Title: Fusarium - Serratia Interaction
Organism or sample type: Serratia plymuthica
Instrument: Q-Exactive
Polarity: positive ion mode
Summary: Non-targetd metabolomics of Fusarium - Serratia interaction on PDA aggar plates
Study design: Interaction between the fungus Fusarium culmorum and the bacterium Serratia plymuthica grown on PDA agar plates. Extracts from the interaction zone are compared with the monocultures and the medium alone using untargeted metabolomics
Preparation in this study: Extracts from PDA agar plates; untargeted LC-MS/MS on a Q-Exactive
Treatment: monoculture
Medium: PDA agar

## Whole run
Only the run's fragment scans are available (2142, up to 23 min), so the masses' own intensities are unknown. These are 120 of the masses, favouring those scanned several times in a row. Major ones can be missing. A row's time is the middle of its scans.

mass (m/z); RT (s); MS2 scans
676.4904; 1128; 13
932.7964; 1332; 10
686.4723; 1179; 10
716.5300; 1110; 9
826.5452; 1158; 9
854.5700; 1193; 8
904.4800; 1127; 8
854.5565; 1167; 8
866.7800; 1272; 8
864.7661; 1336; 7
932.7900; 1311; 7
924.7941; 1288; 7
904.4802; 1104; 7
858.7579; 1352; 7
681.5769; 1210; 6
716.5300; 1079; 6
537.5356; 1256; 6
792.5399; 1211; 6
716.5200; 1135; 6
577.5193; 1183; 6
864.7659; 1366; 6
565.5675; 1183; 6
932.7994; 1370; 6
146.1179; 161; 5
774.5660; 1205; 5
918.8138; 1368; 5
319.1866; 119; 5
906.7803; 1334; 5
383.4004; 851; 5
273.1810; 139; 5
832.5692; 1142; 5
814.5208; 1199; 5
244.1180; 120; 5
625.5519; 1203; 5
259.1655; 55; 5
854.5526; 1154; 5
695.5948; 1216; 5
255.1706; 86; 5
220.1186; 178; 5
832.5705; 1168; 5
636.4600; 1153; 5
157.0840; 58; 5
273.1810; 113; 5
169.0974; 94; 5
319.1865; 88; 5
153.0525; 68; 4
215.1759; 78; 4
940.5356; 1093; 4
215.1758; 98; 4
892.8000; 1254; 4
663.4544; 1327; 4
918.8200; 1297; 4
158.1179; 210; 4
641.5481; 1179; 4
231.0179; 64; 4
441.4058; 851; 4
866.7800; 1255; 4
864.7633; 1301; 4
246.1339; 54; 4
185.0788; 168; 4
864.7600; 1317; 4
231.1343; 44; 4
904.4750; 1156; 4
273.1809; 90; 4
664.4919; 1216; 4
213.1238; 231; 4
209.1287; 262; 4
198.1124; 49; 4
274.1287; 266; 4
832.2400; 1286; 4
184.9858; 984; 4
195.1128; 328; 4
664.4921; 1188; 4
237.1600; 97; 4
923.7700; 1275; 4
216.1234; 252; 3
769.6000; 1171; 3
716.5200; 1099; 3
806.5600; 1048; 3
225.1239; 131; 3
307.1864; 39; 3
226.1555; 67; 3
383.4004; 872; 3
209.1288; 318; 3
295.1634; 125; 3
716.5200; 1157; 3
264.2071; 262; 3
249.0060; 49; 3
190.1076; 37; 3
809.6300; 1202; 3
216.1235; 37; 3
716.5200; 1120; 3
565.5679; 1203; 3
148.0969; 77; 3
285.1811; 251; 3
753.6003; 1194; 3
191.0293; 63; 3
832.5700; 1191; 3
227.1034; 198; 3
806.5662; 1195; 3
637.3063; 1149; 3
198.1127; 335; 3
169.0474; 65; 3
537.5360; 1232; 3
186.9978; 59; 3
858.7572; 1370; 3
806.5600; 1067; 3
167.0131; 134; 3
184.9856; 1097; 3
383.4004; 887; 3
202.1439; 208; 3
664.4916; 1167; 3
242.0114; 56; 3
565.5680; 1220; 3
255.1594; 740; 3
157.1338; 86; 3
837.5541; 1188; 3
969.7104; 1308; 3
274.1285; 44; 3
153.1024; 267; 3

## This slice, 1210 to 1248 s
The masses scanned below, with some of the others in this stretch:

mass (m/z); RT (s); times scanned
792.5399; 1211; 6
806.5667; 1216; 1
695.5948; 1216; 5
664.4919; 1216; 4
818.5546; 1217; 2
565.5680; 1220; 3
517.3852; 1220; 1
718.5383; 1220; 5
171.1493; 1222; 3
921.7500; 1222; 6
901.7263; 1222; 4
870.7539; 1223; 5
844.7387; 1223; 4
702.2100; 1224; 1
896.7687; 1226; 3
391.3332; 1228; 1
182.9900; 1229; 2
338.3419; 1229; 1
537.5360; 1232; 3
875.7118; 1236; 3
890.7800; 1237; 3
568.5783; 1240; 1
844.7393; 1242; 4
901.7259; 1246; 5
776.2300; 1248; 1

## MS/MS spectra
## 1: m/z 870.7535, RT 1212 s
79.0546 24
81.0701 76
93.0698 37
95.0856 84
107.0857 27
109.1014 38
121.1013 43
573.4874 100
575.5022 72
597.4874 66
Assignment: triacylglycerol; TG 52:5; C55H96O6; [M+NH4]+.
Peak assignments:
  m/z 597.4874 C39H65O4+
  m/z 575.5022 C37H67O4+
  m/z 573.4874 C37H65O4+
  m/z 121.1013 C9H13+
  m/z 109.1014 C8H13+
  m/z 107.0857 C8H11+
  m/z 95.0856 C7H11+
  m/z 93.0698 C7H9+
  m/z 81.0701 C6H9+
  m/z 79.0546 C6H7+

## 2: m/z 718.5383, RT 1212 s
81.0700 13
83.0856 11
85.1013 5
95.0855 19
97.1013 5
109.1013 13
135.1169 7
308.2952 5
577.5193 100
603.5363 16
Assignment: phosphatidylethanolamine; PE 34:1; C39H76NO8P; [M+H]+.
Peak assignments:
  m/z 577.5193 C37H69O4+
  m/z 308.2952 C20H38NO+
  m/z 135.1169 C10H15+
  m/z 109.1013 C8H13+
  m/z 97.1013 C7H13+
  m/z 95.0855 C7H11+
  m/z 85.1013 C6H13+
  m/z 83.0856 C6H11+
  m/z 81.0700 C6H9+

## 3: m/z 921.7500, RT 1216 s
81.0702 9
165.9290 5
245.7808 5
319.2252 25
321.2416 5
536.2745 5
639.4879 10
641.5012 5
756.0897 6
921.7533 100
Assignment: Best ion formula, uncertain: C57H102NaO7+. This scan alone may not settle the call.

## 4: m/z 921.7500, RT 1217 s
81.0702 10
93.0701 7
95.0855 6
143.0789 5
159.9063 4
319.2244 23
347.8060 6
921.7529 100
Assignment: Best ion formula, uncertain: C57H102NaO7+.
Peak assignments:
  m/z 921.7529 precursor
  m/z 319.2244 C18H32NaO3+
  m/z 95.0855 C7H11+
  m/z 93.0701 C7H9+
  m/z 81.0702 C6H9+

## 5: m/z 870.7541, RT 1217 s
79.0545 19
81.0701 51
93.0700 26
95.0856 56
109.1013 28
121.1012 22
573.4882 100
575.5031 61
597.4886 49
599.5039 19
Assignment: Lipid: TG 52:5 (C55H96O6, [M+NH4]+). Only the total of carbons and double bonds is known.
Peak assignments:
  m/z 599.5039 C39H67O4+
  m/z 597.4886 C39H65O4+
  m/z 575.5031 C37H67O4+
  m/z 573.4882 C37H65O4+
  m/z 121.1012 C9H13+
  m/z 109.1013 C8H13+
  m/z 95.0856 C7H11+
  m/z 93.0700 C7H9+
  m/z 81.0701 C6H9+
  m/z 79.0545 C6H7+

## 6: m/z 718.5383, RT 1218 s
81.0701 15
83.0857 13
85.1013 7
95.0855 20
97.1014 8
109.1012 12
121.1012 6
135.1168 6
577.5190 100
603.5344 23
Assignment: Fragments are those of a phosphatidylethanolamine. Mass fits PE 34:1, C39H76NO8P, as [M+H]+. Only the total of carbons and double bonds is known.
Peak assignments:
  m/z 577.5190 C37H69O4+
  m/z 135.1168 C10H15+
  m/z 121.1012 C9H13+
  m/z 109.1012 C8H13+
  m/z 97.1014 C7H13+
  m/z 95.0855 C7H11+
  m/z 85.1013 C6H13+
  m/z 83.0857 C6H11+
  m/z 81.0701 C6H9+

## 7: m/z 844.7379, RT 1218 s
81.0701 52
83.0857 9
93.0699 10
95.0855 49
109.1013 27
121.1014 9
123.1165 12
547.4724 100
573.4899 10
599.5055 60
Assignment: Level 3: TG 50:4 | C53H94O6 | [M+NH4]+.
Peak assignments:
  m/z 599.5055 C39H67O4+
  m/z 573.4899 C37H65O4+
  m/z 547.4724 C35H63O4+
  m/z 123.1165 C9H15+
  m/z 121.1014 C9H13+
  m/z 109.1013 C8H13+
  m/z 95.0855 C7H11+
  m/z 93.0699 C7H9+
  m/z 83.0857 C6H11+
  m/z 81.0701 C6H9+

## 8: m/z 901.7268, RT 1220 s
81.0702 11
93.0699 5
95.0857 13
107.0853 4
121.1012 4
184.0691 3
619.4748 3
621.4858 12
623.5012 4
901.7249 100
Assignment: Best ion formula, uncertain: C57H98NaO6+.
Peak assignments:
  m/z 901.7249 precursor
  m/z 619.4748 C41H63O4+
  m/z 121.1012 C9H13+
  m/z 107.0853 C8H11+
  m/z 95.0857 C7H11+
  m/z 93.0699 C7H9+
  m/z 81.0702 C6H9+

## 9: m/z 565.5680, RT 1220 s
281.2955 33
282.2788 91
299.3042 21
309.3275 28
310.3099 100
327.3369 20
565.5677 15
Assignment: [M+H]+ of C36H72N2O2; a weak lead is N-[2-(hexadecanoylamino)ethyl]octadecanamide, CCCCCCCCCCCCCCCCCC(=O)NCCNC(=O)CCCCCCCCCCCCCCC or something close to it. (p = 0.51). Class: Fatty Acyls.
Peak assignments:
  m/z 565.5677 precursor
  m/z 327.3369 C20H43N2O+
  m/z 310.3099 C20H40NO+
  m/z 309.3275 C20H41N2+
  m/z 299.3042 C18H39N2O+
  m/z 282.2788 C18H36NO+
  m/z 281.2955 C18H37N2+

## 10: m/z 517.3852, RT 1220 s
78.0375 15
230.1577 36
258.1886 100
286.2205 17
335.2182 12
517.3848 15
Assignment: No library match. Tentative formulas, best first: C28H57N2O2S2+ 0.11.

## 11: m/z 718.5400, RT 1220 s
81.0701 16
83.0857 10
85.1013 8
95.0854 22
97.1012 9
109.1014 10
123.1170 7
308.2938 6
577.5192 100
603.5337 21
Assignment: Lipid: PE 34:1 (C39H76NO8P, [M+H]+). Only the total of carbons and double bonds is known.
Peak assignments:
  m/z 577.5192 C37H69O4+
  m/z 308.2938 C20H38NO+
  m/z 123.1170 C9H15+
  m/z 109.1014 C8H13+
  m/z 97.1012 C7H13+
  m/z 95.0854 C7H11+
  m/z 85.1013 C6H13+
  m/z 83.0857 C6H11+
  m/z 81.0701 C6H9+

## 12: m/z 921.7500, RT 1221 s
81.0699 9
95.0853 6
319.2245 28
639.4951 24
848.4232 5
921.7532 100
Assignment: Best ion formula, uncertain: C57H102NaO7+.
Peak assignments:
  m/z 921.7532 precursor
  m/z 319.2245 C18H32NaO3+
  m/z 95.0853 C7H11+
  m/z 81.0699 C6H9+

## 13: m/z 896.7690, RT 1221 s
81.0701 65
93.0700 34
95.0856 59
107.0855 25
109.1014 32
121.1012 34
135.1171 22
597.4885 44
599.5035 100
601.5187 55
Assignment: Level 3: TG 54:6 | C57H98O6 | [M+NH4]+.
Peak assignments:
  m/z 601.5187 C39H69O4+
  m/z 599.5035 C39H67O4+
  m/z 597.4885 C39H65O4+
  m/z 135.1171 C10H15+
  m/z 121.1012 C9H13+
  m/z 109.1014 C8H13+
  m/z 107.0855 C8H11+
  m/z 95.0856 C7H11+
  m/z 93.0700 C7H9+
  m/z 81.0701 C6H9+

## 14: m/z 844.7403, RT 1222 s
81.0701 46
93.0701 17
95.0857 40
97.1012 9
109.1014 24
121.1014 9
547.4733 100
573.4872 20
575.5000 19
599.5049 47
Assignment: [M+NH4]+ of TG 50:4, C53H94O6 (rule-based lipid annotation). Sum composition; the individual chains are not resolved.
Peak assignments:
  m/z 599.5049 C39H67O4+
  m/z 573.4872 C37H65O4+
  m/z 547.4733 C35H63O4+
  m/z 121.1014 C9H13+
  m/z 109.1014 C8H13+
  m/z 97.1012 C7H13+
  m/z 95.0857 C7H11+
  m/z 93.0701 C7H9+
  m/z 81.0701 C6H9+

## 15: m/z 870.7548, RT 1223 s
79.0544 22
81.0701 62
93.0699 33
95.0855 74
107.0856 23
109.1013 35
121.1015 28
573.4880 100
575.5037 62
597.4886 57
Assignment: triacylglycerol; TG 52:5; C55H96O6; [M+NH4]+.
Peak assignments:
  m/z 597.4886 C39H65O4+
  m/z 575.5037 C37H67O4+
  m/z 573.4880 C37H65O4+
  m/z 121.1015 C9H13+
  m/z 109.1013 C8H13+
  m/z 107.0856 C8H11+
  m/z 95.0855 C7H11+
  m/z 93.0699 C7H9+
  m/z 81.0701 C6H9+
  m/z 79.0544 C6H7+

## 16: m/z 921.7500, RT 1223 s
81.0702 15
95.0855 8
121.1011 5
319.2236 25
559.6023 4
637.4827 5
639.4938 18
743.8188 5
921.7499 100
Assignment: Best ion formula, uncertain: C57H102NaO7+.
Peak assignments:
  m/z 921.7499 precursor
  m/z 639.4938 C39H68NaO5+
  m/z 637.4827 C39H66NaO5+
  m/z 319.2236 C18H32NaO3+
  m/z 121.1011 C9H13+
  m/z 95.0855 C7H11+
  m/z 81.0702 C6H9+

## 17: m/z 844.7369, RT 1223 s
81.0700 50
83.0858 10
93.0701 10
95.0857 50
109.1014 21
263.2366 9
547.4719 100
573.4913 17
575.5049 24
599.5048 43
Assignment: triacylglycerol; TG 50:4; C53H94O6; [M+NH4]+. Sum composition; the individual chains are not resolved.
Peak assignments:
  m/z 599.5048 C39H67O4+
  m/z 575.5049 C37H67O4+
  m/z 573.4913 C37H65O4+
  m/z 547.4719 C35H63O4+
  m/z 263.2366 C18H31O+
  m/z 109.1014 C8H13+
  m/z 95.0857 C7H11+
  m/z 93.0701 C7H9+
  m/z 83.0858 C6H11+
  m/z 81.0700 C6H9+

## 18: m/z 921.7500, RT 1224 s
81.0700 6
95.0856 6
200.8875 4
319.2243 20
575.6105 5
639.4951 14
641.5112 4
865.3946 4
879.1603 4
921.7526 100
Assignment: Best ion formula, uncertain: C57H102NaO7+.
Peak assignments:
  m/z 921.7526 precursor
  m/z 575.6105 C40H79O+
  m/z 319.2243 C18H32NaO3+
  m/z 95.0856 C7H11+
  m/z 81.0700 C6H9+

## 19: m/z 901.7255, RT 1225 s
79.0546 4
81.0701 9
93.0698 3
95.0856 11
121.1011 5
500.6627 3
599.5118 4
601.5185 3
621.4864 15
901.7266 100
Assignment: Best ion formula, uncertain: C57H98NaO6+.
Peak assignments:
  m/z 901.7266 precursor
  m/z 121.1011 C9H13+
  m/z 95.0856 C7H11+
  m/z 93.0698 C7H9+
  m/z 81.0701 C6H9+
  m/z 79.0546 C6H7+

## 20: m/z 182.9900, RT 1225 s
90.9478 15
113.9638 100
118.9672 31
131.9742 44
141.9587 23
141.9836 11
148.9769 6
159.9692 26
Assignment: Likely inorganic or metal-containing ion. (p = 0.80)

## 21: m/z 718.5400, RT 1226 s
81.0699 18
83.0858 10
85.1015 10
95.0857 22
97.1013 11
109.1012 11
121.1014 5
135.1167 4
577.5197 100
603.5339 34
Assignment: Lipid: PE 34:1 (C39H76NO8P, [M+H]+).
Peak assignments:
  m/z 577.5197 C37H69O4+
  m/z 135.1167 C10H15+
  m/z 121.1014 C9H13+
  m/z 109.1012 C8H13+
  m/z 97.1013 C7H13+
  m/z 95.0857 C7H11+
  m/z 85.1015 C6H13+
  m/z 83.0858 C6H11+
  m/z 81.0699 C6H9+

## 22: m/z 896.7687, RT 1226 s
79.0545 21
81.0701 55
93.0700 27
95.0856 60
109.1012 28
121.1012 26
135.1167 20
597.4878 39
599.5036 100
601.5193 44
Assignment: Level 3: TG 54:6 | C57H98O6 | [M+NH4]+. Sum composition; the individual chains are not resolved.
Peak assignments:
  m/z 601.5193 C39H69O4+
  m/z 599.5036 C39H67O4+
  m/z 597.4878 C39H65O4+
  m/z 135.1167 C10H15+
  m/z 121.1012 C9H13+
  m/z 109.1012 C8H13+
  m/z 95.0856 C7H11+
  m/z 93.0700 C7H9+
  m/z 81.0701 C6H9+
  m/z 79.0545 C6H7+

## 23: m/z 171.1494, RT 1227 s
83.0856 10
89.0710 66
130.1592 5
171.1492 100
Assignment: C9H19N2O+; most likely C9H18N2O as [M+H]+. No structure assigned. (p = 0.96).
Peak assignments:
  m/z 171.1492 precursor
  m/z 89.0710 C3H9N2O+ (C6H10 lost)
  m/z 83.0856 C6H11+ (C3H8N2O lost)

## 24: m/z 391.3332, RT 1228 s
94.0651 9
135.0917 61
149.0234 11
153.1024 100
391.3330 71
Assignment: Best ion formula, uncertain: C24H43N2O2+. (p = 0.65).
Peak assignments:
  m/z 391.3330 precursor
  m/z 153.1024 C8H13N2O+
  m/z 135.0917 C8H11N2+
  m/z 94.0651 C6H8N+

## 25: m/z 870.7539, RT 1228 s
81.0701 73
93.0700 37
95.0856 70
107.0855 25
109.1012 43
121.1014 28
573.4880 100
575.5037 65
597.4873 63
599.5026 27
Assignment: triacylglycerol; TG 52:5; C55H96O6; [M+NH4]+. Sum composition; the individual chains are not resolved.
Peak assignments:
  m/z 599.5026 C39H67O4+
  m/z 597.4873 C39H65O4+
  m/z 575.5037 C37H67O4+
  m/z 573.4880 C37H65O4+
  m/z 121.1014 C9H13+
  m/z 109.1012 C8H13+
  m/z 107.0855 C8H11+
  m/z 95.0856 C7H11+
  m/z 93.0700 C7H9+
  m/z 81.0701 C6H9+

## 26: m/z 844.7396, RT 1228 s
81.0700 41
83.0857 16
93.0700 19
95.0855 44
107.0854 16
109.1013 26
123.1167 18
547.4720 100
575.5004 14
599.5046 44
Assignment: triacylglycerol; TG 50:4; C53H94O6; [M+NH4]+. Only the total of carbons and double bonds is known.
Peak assignments:
  m/z 599.5046 C39H67O4+
  m/z 547.4720 C35H63O4+
  m/z 123.1167 C9H15+
  m/z 109.1013 C8H13+
  m/z 107.0854 C8H11+
  m/z 95.0855 C7H11+
  m/z 93.0700 C7H9+
  m/z 83.0857 C6H11+
  m/z 81.0700 C6H9+

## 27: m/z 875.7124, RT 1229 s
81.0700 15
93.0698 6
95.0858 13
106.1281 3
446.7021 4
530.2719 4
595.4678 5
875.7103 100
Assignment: Best ion formula, uncertain: C55H96NaO6+.
Peak assignments:
  m/z 875.7103 precursor
  m/z 595.4678 C37H64NaO4+
  m/z 95.0858 C7H11+
  m/z 93.0698 C7H9+
  m/z 81.0700 C6H9+

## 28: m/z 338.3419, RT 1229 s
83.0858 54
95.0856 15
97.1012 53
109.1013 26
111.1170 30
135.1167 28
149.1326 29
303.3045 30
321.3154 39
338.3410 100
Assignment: [M+H]+ of FA 22:1 amide, C22H43NO. (p = 0.93).
Peak assignments:
  m/z 338.3410 precursor
  m/z 321.3154 C22H41O+ (NH3 lost)
  m/z 303.3045 C22H39+ (H2O + NH3 lost)
  m/z 149.1326 C11H17+
  m/z 135.1167 C10H15+
  m/z 111.1170 C8H15+
  m/z 109.1013 C8H13+
  m/z 97.1012 C7H13+
  m/z 95.0856 C7H11+
  m/z 83.0858 C6H11+

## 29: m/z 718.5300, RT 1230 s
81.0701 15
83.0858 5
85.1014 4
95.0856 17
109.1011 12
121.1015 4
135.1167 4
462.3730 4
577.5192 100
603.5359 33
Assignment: Best ion formula, uncertain: C39H75NO8P+. What was isolated is the M+2 isotope of that ion. (p = 0.74)

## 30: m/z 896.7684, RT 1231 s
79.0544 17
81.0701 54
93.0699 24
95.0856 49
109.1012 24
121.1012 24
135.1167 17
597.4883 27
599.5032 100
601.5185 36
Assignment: Lipid: TG 54:6 (C57H98O6, [M+NH4]+).
Peak assignments:
  m/z 601.5185 C39H69O4+
  m/z 599.5032 C39H67O4+
  m/z 597.4883 C39H65O4+
  m/z 135.1167 C10H15+
  m/z 121.1012 C9H13+
  m/z 109.1012 C8H13+
  m/z 95.0856 C7H11+
  m/z 93.0699 C7H9+
  m/z 81.0701 C6H9+
  m/z 79.0544 C6H7+

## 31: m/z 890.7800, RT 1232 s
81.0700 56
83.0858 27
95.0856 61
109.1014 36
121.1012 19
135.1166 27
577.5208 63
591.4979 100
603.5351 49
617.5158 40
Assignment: Best ion formula, uncertain: C55H104NO7+.
Peak assignments:
  m/z 617.5158 C39H69O5+
  m/z 603.5351 C39H71O4+
  m/z 591.4979 C37H67O5+
  m/z 577.5208 C37H69O4+
  m/z 135.1166 C10H15+
  m/z 121.1012 C9H13+
  m/z 109.1014 C8H13+
  m/z 95.0856 C7H11+
  m/z 83.0858 C6H11+
  m/z 81.0700 C6H9+

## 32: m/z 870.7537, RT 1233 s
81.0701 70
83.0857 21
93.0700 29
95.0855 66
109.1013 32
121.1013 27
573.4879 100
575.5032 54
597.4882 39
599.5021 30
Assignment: [M+NH4]+ of TG 52:5, C55H96O6 (rule-based lipid annotation). Sum composition; the individual chains are not resolved.
Peak assignments:
  m/z 599.5021 C39H67O4+
  m/z 597.4882 C39H65O4+
  m/z 575.5032 C37H67O4+
  m/z 573.4879 C37H65O4+
  m/z 121.1013 C9H13+
  m/z 109.1013 C8H13+
  m/z 95.0855 C7H11+
  m/z 93.0700 C7H9+
  m/z 83.0857 C6H11+
  m/z 81.0701 C6H9+

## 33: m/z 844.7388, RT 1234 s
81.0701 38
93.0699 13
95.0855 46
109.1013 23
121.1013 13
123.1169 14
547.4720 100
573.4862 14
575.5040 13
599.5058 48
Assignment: triacylglycerol; TG 50:4; C53H94O6; [M+NH4]+.
Peak assignments:
  m/z 599.5058 C39H67O4+
  m/z 575.5040 C37H67O4+
  m/z 573.4862 C37H65O4+
  m/z 547.4720 C35H63O4+
  m/z 123.1169 C9H15+
  m/z 121.1013 C9H13+
  m/z 109.1013 C8H13+
  m/z 95.0855 C7H11+
  m/z 93.0699 C7H9+
  m/z 81.0701 C6H9+

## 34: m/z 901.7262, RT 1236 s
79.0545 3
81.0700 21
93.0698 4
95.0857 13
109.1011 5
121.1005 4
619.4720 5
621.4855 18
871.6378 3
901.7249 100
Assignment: Best ion formula, uncertain: C57H98NaO6+.
Peak assignments:
  m/z 901.7249 precursor
  m/z 121.1005 C9H13+
  m/z 109.1011 C8H13+
  m/z 95.0857 C7H11+
  m/z 93.0698 C7H9+
  m/z 81.0700 C6H9+
  m/z 79.0545 C6H7+

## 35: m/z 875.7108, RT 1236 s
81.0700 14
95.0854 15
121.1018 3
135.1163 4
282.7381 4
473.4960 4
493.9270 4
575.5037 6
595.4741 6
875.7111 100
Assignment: Best ion formula, uncertain: C57H95O6+. This scan alone may not settle the call. (p = 0.69).
Peak assignments:
  m/z 875.7111 precursor
  m/z 595.4741 C39H63O4+
  m/z 575.5037 C37H67O4+
  m/z 135.1163 C10H15+
  m/z 121.1018 C9H13+
  m/z 95.0854 C7H11+
  m/z 81.0700 C6H9+

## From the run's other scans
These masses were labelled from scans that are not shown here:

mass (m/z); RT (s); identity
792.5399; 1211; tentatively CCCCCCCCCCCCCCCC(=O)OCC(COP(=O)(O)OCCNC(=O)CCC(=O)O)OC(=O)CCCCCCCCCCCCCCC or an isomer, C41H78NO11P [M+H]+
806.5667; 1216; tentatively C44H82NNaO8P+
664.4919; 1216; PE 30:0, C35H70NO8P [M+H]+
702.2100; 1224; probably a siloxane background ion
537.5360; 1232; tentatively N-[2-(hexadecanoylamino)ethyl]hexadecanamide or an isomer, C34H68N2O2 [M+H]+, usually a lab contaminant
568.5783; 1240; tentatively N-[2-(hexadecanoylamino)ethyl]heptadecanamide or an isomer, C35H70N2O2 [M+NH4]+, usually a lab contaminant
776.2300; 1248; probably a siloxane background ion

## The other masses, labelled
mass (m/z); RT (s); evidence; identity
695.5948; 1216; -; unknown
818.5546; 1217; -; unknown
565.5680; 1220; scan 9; tentatively N-[2-(hexadecanoylamino)ethyl]octadecanamide or an isomer, C36H72N2O2 [M+H]+, usually a lab contaminant
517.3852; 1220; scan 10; unknown
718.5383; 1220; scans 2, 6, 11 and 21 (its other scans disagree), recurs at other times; PE 34:1, C39H76NO8P [M+H]+ (perhaps background, or a peak's tail)
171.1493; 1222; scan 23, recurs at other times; probably C9H18N2O [M+H]+ (perhaps background, or a peak's tail)
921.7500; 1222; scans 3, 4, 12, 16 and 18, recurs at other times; tentatively C57H102NaO7+ (perhaps background, or a peak's tail)
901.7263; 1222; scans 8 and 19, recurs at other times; tentatively C57H98NaO6+ (perhaps background, or a peak's tail)
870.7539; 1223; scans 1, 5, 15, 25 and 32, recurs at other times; TG 52:5, C55H96O6 [M+NH4]+ (perhaps background, or a peak's tail)
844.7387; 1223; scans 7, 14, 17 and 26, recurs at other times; TG 50:4, C53H94O6 [M+NH4]+ (perhaps background, or a peak's tail)
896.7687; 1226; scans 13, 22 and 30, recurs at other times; TG 54:6, C57H98O6 [M+NH4]+ (perhaps background, or a peak's tail)
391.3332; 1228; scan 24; tentatively C24H43N2O2+
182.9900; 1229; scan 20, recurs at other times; probably an inorganic or metal-containing ion (perhaps background, or a peak's tail)
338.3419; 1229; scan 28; FA 22:1 amide, C22H43NO [M+H]+, usually a lab contaminant
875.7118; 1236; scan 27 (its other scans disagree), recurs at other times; tentatively C55H96NaO6+ (perhaps background, or a peak's tail)
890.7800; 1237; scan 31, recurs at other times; tentatively C55H104NO7+ (perhaps background, or a peak's tail)
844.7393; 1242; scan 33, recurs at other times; TG 50:4, C53H94O6 [M+NH4]+ (perhaps background, or a peak's tail)
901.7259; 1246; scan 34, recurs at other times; tentatively C57H98NaO6+ (perhaps background, or a peak's tail)